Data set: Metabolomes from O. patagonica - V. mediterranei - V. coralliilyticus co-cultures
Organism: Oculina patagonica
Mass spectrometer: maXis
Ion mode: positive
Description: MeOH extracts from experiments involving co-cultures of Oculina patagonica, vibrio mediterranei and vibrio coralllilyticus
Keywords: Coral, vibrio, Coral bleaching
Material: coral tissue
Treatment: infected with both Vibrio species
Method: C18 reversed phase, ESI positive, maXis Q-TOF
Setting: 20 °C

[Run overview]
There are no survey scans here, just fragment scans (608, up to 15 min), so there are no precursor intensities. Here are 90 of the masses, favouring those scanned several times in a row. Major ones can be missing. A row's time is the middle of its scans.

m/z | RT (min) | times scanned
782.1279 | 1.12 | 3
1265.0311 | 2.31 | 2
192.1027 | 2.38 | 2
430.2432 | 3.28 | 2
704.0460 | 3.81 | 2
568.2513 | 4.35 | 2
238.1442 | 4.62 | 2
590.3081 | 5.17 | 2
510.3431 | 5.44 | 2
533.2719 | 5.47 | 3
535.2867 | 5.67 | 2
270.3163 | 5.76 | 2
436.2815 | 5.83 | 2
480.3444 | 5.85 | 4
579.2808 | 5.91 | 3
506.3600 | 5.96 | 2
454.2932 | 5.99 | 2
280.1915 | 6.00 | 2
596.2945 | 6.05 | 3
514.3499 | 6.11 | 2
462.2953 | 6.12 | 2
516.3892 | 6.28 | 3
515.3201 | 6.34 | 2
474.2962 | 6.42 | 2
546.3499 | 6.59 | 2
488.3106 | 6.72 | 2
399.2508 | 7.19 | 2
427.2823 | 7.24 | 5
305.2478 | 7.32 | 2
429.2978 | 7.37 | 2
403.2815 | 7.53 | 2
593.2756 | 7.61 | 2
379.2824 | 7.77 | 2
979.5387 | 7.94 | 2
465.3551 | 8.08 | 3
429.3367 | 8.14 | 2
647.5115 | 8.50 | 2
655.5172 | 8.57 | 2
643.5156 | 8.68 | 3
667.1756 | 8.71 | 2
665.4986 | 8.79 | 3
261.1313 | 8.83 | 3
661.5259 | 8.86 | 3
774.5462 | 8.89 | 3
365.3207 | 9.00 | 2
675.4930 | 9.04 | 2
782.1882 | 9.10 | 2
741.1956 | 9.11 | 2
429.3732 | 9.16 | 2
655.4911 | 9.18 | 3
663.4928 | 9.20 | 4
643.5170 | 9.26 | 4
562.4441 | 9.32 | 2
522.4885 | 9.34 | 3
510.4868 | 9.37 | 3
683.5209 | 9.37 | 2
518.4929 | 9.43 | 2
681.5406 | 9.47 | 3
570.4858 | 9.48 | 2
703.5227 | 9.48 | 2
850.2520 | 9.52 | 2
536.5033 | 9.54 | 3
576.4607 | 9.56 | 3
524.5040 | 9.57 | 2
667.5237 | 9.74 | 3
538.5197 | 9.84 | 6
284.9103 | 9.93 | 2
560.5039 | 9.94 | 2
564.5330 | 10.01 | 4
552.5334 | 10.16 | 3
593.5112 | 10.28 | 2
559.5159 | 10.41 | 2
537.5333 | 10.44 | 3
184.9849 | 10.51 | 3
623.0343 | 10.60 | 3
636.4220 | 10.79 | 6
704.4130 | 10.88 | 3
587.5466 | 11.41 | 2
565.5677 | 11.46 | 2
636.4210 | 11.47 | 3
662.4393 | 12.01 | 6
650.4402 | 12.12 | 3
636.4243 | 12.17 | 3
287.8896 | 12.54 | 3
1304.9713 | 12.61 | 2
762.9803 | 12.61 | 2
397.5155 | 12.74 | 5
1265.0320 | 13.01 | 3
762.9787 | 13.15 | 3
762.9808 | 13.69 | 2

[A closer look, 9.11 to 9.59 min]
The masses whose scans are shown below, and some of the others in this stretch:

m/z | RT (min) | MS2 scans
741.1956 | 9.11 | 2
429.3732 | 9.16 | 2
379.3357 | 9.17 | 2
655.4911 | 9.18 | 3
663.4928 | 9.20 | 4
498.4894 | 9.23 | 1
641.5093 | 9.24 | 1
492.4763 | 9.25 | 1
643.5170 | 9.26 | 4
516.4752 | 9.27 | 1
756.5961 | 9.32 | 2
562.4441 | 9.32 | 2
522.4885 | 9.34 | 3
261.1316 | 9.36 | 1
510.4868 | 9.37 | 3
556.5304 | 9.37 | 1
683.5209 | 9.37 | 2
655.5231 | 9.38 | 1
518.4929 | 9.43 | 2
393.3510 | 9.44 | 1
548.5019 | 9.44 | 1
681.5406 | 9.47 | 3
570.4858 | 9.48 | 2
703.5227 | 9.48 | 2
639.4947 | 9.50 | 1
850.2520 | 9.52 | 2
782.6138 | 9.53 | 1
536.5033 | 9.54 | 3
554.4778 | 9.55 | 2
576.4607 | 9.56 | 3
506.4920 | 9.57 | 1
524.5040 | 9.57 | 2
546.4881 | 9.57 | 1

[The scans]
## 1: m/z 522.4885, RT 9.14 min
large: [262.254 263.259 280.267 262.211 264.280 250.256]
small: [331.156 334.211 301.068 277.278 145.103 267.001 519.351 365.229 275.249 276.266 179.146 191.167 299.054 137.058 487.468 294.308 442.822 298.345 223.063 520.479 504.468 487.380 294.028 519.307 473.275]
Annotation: A weak lead: Cer 33:2;O2, C33H63NO3, [M+H]+.
Peak assignments:
  145.103 C11H13+
  262.254 C18H32N+
  298.345 C20H44N+

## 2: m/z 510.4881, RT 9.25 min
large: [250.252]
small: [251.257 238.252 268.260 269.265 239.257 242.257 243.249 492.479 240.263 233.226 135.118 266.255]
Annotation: Likely formula C32H63NO3 ([M+H]+, ion C32H64NO3+).
Peak assignments:
  238.252 C16H32N+
  250.252 C17H32N+

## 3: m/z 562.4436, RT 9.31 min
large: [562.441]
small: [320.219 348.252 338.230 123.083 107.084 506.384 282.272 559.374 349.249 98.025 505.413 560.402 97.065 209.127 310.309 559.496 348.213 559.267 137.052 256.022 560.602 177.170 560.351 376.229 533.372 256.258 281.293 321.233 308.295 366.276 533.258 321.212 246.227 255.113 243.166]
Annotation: Losses from the precursor: C4H8 to 506.384. Low-mass fragments fit 98.025 C4H4NO2+. Formula: undetermined. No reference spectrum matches.

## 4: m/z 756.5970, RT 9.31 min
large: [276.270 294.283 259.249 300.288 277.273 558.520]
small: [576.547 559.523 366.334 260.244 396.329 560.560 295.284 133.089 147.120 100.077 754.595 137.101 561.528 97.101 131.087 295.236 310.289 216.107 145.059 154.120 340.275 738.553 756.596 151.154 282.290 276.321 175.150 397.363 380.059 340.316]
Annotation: Likely formula C43H81NO9 ([M+H]+, ion C43H82NO9+).
Peak assignments:
  97.101 C7H13+
  276.270 C19H34N+
  300.288 C18H38NO2+
  366.334 C23H44NO2+
  396.329 C27H42NO+
  559.523 C41H67+
  756.596 precursor

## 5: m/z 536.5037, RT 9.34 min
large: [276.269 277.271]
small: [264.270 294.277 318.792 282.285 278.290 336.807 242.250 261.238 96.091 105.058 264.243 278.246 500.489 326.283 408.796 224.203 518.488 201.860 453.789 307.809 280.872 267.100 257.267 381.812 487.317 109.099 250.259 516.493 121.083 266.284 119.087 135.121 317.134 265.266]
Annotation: Likely the lipid Cer 34:2;O2 (C34H65NO3, [M+H]+).
Peak assignments:
  264.270 C18H34N+
  276.269 C19H34N+

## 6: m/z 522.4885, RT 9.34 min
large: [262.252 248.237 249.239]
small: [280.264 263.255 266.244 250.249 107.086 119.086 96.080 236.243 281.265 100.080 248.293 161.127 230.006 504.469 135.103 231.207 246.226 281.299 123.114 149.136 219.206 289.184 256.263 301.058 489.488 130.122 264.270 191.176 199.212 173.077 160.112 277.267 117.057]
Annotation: Tentative composition C33H64NO3+.
Peak assignments:
  96.080 C6H10N+
  107.086 C8H11+
  119.086 C9H11+
  248.237 C17H30N+
  262.252 C18H32N+
  280.264 C18H34NO+

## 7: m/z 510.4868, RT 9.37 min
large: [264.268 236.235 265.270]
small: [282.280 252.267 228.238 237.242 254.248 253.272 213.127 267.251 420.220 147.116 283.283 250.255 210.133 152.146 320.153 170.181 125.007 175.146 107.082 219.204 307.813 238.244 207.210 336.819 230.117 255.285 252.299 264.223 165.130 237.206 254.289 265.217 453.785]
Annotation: ceramide; Cer 32:1;O2; C32H63NO3; [M+H]+.
Peak assignments:
  252.267 C17H34N+
  254.248 C16H32NO+
  264.268 C18H34N+
  282.280 C18H36NO+

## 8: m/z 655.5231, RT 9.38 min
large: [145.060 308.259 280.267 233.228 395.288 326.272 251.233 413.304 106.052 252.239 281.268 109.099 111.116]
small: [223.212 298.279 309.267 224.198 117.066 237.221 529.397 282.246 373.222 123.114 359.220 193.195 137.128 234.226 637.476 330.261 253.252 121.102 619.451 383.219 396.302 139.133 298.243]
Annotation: Likely formula C37H70N2O7 ([M+H]+, ion C37H71N2O7+). Class: Carboxylic acids and derivatives.
Peak assignments:
  111.116 C8H15+
  117.066 C4H9N2O2+
  121.102 C9H13+
  145.060 C5H9N2O3+
  193.195 C14H25+
  233.228 C17H29+
  237.221 C16H29O+
  253.252 C17H33O+
  308.259 C19H34NO2+
  373.222 C19H33O7+
  413.304 C22H41N2O5+
Ranked candidates for C37H70N2O7 [M+H]+:
  0.49 CC(C)CCCCCCCCCCCC(=O)OC(CCCCCCCCCCCC(C)C)CC(=O)NCC(=O)NC(CO)C(=O)O
  0.05 NAGlySer 15:0/17:0, CCCCCCCCCCCCCCC(=O)OC(CCCCCCCC)CCCCCCCC(=O)NCC(=O)NC(CO)C(=O)O
  0.46 not listed

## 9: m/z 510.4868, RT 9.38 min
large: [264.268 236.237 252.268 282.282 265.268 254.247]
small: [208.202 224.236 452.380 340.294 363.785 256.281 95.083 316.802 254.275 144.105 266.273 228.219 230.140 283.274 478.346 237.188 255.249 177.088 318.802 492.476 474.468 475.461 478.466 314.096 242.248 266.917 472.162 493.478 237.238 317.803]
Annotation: ceramide; Cer 18:1;O2/14:0; C32H63NO3; [M+H]+. Double-bond positions are not determined.
Peak assignments:
  224.236 C15H30N+
  236.237 C16H30N+
  252.268 C17H34N+
  254.247 C16H32NO+
  264.268 C18H34N+
  282.282 C18H36NO+

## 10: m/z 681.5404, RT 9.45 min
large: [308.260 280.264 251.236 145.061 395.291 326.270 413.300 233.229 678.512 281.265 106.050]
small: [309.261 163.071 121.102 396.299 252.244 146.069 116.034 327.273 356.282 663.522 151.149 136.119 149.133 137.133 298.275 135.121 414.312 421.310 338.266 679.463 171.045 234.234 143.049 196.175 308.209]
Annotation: Likely formula C39H72N2O7 ([M+H]+, ion C39H73N2O7+). Class: Carboxylic acids and derivatives.
Peak assignments:
  106.050 C3H8NO3+
  116.034 C4H6NO3+
  121.102 C9H13+
  137.133 C10H17+
  143.049 C10H7O+
  145.061 C5H9N2O3+
  149.133 C11H17+
  151.149 C11H19+
  163.071 C5H11N2O4+
  171.045 C11H7O2+
  251.236 C17H31O+
  280.264 C18H34NO+
  298.275 C18H36NO2+
  308.260 C19H34NO2+
  326.270 C19H36NO3+
  395.291 C22H39N2O4+
  413.300 C22H41N2O5+
  421.310 C24H41N2O4+
Ranked candidates for C39H72N2O7 [M+H]+:
  0.44 CCCCCCCC=CCCCCCCCC(=O)OC(CCCCCCCC)CCCCCCCC(=O)NCC(=O)NC(CO)C(=O)O
  0.56 not listed

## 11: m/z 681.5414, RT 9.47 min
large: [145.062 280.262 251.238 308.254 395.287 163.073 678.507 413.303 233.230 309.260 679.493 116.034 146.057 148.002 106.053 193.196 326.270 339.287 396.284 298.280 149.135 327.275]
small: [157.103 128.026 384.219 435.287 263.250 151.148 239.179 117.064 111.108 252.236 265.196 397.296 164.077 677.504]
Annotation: Likely formula C39H72N2O7 ([M+H]+, ion C39H73N2O7+).
Peak assignments:
  116.034 C4H6NO3+
  145.062 C5H9N2O3+
  151.148 C11H19+
  163.073 C5H11N2O4+
  193.196 C14H25+
  239.179 C18H23+
  251.238 C17H31O+
  263.250 C17H31N2+
  265.196 C20H25+
  280.262 C18H34NO+
  326.270 C19H36NO3+
  339.287 C21H39O3+
  397.296 C23H41O5+
  413.303 C22H41N2O5+
Ranked candidates for C39H72N2O7 [M+H]+:
  0.36 CCCCCCCC=CCCCCCCCC(=O)OC(CCCCCCCC)CCCCCCCC(=O)NCC(=O)NC(CO)C(=O)O
  0.06 CCCCCCCCCCC=CCCCCCCCCCCCC(=O)OC(CCC)CCCCCC(=O)NCC(=O)NC(CO)C(=O)O
  0.05 CCCCCCCCCC=CCCCCCCCC(=O)OC(CCCCCCC)CCCCCCC(=O)NCC(=O)NC(CO)C(=O)O
  0.04 CCCCCCCCC=CCCCC(CCCCCCCC(=O)NCC(=O)NC(CO)C(=O)O)OC(=O)CCCCCCCCCCC
  0.03 CCCCC=CCCCCCCCC(=O)OC(CCCCCCCCCCC)CCCCCCCC(=O)NCC(=O)NC(CO)C(=O)O
  0.46 not listed

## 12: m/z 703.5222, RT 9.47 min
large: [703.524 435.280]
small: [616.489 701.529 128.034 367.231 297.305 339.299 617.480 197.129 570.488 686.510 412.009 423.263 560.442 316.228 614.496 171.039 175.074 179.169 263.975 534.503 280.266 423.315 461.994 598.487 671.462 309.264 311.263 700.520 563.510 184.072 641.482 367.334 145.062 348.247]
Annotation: Appears at about the same time as scan 10, and the two masses fit one molecule, C39H72N2O7, as [M+H]+ there and [M+Na]+ here. That would make the ion C39H72N2NaO7+.
Peak assignments:
  128.034 C5H6NO3+
  280.266 C18H34NO+
  316.228 C20H30NO2+
  435.280 C22H40N2NaO5+
  563.510 C33H68N2NaO3+
  598.487 C38H64NO4+
  616.489 C36H67NNaO5+
  641.482 C37H66N2NaO5+
  703.524 precursor

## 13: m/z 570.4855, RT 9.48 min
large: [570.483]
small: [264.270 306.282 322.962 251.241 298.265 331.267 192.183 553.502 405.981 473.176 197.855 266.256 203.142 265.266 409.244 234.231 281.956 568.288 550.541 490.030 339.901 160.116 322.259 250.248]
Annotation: Composition C35H65NNaO3+; not identified further. Another ion of the same compound would help confirm this.

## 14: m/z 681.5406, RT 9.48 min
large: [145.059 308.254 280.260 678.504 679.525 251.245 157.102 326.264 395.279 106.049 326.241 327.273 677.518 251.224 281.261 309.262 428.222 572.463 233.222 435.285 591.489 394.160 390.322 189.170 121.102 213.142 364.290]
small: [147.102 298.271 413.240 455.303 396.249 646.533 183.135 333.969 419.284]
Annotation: Tentative composition C39H73N2O7+. A better scan would help confirm this.

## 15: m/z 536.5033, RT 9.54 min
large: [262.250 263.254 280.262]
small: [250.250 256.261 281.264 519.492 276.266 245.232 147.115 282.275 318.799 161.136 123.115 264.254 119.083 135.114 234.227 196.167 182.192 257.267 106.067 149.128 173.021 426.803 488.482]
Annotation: Composition C34H66NO3+; not identified further. A better scan would help confirm this. Much of the strong signal is not assigned to this ion.

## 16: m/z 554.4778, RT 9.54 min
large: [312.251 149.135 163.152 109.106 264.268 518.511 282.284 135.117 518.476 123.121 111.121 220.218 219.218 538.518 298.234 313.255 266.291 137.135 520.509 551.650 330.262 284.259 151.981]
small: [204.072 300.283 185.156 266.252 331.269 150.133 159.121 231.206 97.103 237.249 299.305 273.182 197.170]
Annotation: Composition C33H64NO5+; not identified further. Much of the strong signal is not assigned to this ion.

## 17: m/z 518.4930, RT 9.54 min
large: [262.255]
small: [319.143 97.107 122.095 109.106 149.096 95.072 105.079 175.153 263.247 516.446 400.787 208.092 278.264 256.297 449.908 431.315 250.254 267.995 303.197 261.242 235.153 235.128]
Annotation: Composition C34H64NO2+; not identified further.
Peak assignments:
  149.096 C10H13O+
  250.254 C17H32N+
  262.255 C18H32N+

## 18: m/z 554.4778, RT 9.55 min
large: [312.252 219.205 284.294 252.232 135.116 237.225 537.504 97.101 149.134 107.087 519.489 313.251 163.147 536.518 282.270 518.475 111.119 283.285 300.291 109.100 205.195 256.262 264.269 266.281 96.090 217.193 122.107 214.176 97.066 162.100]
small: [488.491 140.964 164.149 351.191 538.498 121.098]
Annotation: Tentative composition C33H64NO5+. Much of the strong signal is not assigned to this ion.

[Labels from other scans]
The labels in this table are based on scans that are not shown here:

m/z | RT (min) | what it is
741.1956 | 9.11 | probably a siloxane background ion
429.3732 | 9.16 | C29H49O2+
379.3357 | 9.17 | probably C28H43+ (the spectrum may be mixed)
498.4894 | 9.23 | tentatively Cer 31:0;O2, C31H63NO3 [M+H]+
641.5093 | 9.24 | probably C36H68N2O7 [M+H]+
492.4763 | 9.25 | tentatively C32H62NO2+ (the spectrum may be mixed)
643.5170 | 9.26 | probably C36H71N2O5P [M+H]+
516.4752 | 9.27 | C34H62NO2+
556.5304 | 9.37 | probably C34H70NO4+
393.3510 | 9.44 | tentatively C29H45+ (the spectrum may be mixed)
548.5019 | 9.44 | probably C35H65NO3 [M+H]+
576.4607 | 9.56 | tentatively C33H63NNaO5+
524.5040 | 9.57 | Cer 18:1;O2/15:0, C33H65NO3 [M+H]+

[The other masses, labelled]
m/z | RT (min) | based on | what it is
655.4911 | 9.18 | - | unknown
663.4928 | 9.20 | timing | probably [M+Na]+ of the molecule that gives 641.5093 (C36H68N2O7)
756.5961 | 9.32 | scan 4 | probably C43H81NO9 [M+H]+
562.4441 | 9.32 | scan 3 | unknown
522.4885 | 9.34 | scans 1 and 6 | tentatively Cer 33:2;O2, C33H63NO3 [M+H]+
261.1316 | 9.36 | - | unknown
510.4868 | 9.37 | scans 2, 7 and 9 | Cer 32:1;O2, C32H63NO3 [M+H]+
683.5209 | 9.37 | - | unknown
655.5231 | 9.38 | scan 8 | probably C37H70N2O7 [M+H]+
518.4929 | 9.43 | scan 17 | C34H64NO2+
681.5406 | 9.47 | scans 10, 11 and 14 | probably C39H72N2O7 [M+H]+
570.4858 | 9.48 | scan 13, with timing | probably [M+Na]+ of the molecule that gives 548.5019 (C35H65NO3)
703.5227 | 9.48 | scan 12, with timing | probably [M+Na]+ of the molecule that gives 681.5406 (C39H72N2O7)
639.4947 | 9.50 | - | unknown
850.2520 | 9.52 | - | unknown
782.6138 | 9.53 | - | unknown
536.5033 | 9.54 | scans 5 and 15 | likely Cer 34:2;O2, C34H65NO3 [M+H]+
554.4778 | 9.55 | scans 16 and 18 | probably C33H64NO5+ (the spectrum may be mixed)
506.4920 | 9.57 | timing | probably [M+H-H2O]+ of the molecule that gives 524.5040 (Cer 18:1;O2/15:0)
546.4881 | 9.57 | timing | probably [M+Na]+ of the molecule that gives 524.5040 (Cer 18:1;O2/15:0)

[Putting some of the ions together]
- At 9.24 min, 2 masses probably come from one molecule, C36H68N2O7: 641.5093 [M+H]+ and 663.4928 [M+Na]+.
- At 9.44 min, 2 masses probably come from one molecule, C35H65NO3: 548.5019 [M+H]+ and 570.4858 [M+Na]+.
- At 9.47 min, 2 masses probably come from one molecule, C39H72N2O7: 681.5406 [M+H]+ and 703.5227 [M+Na]+.
- At 9.57 min, 3 masses probably come from one molecule, Cer 18:1;O2/15:0 (C33H65NO3): 524.5040 [M+H]+, 546.4881 [M+Na]+ and 506.4920 [M+H-H2O]+.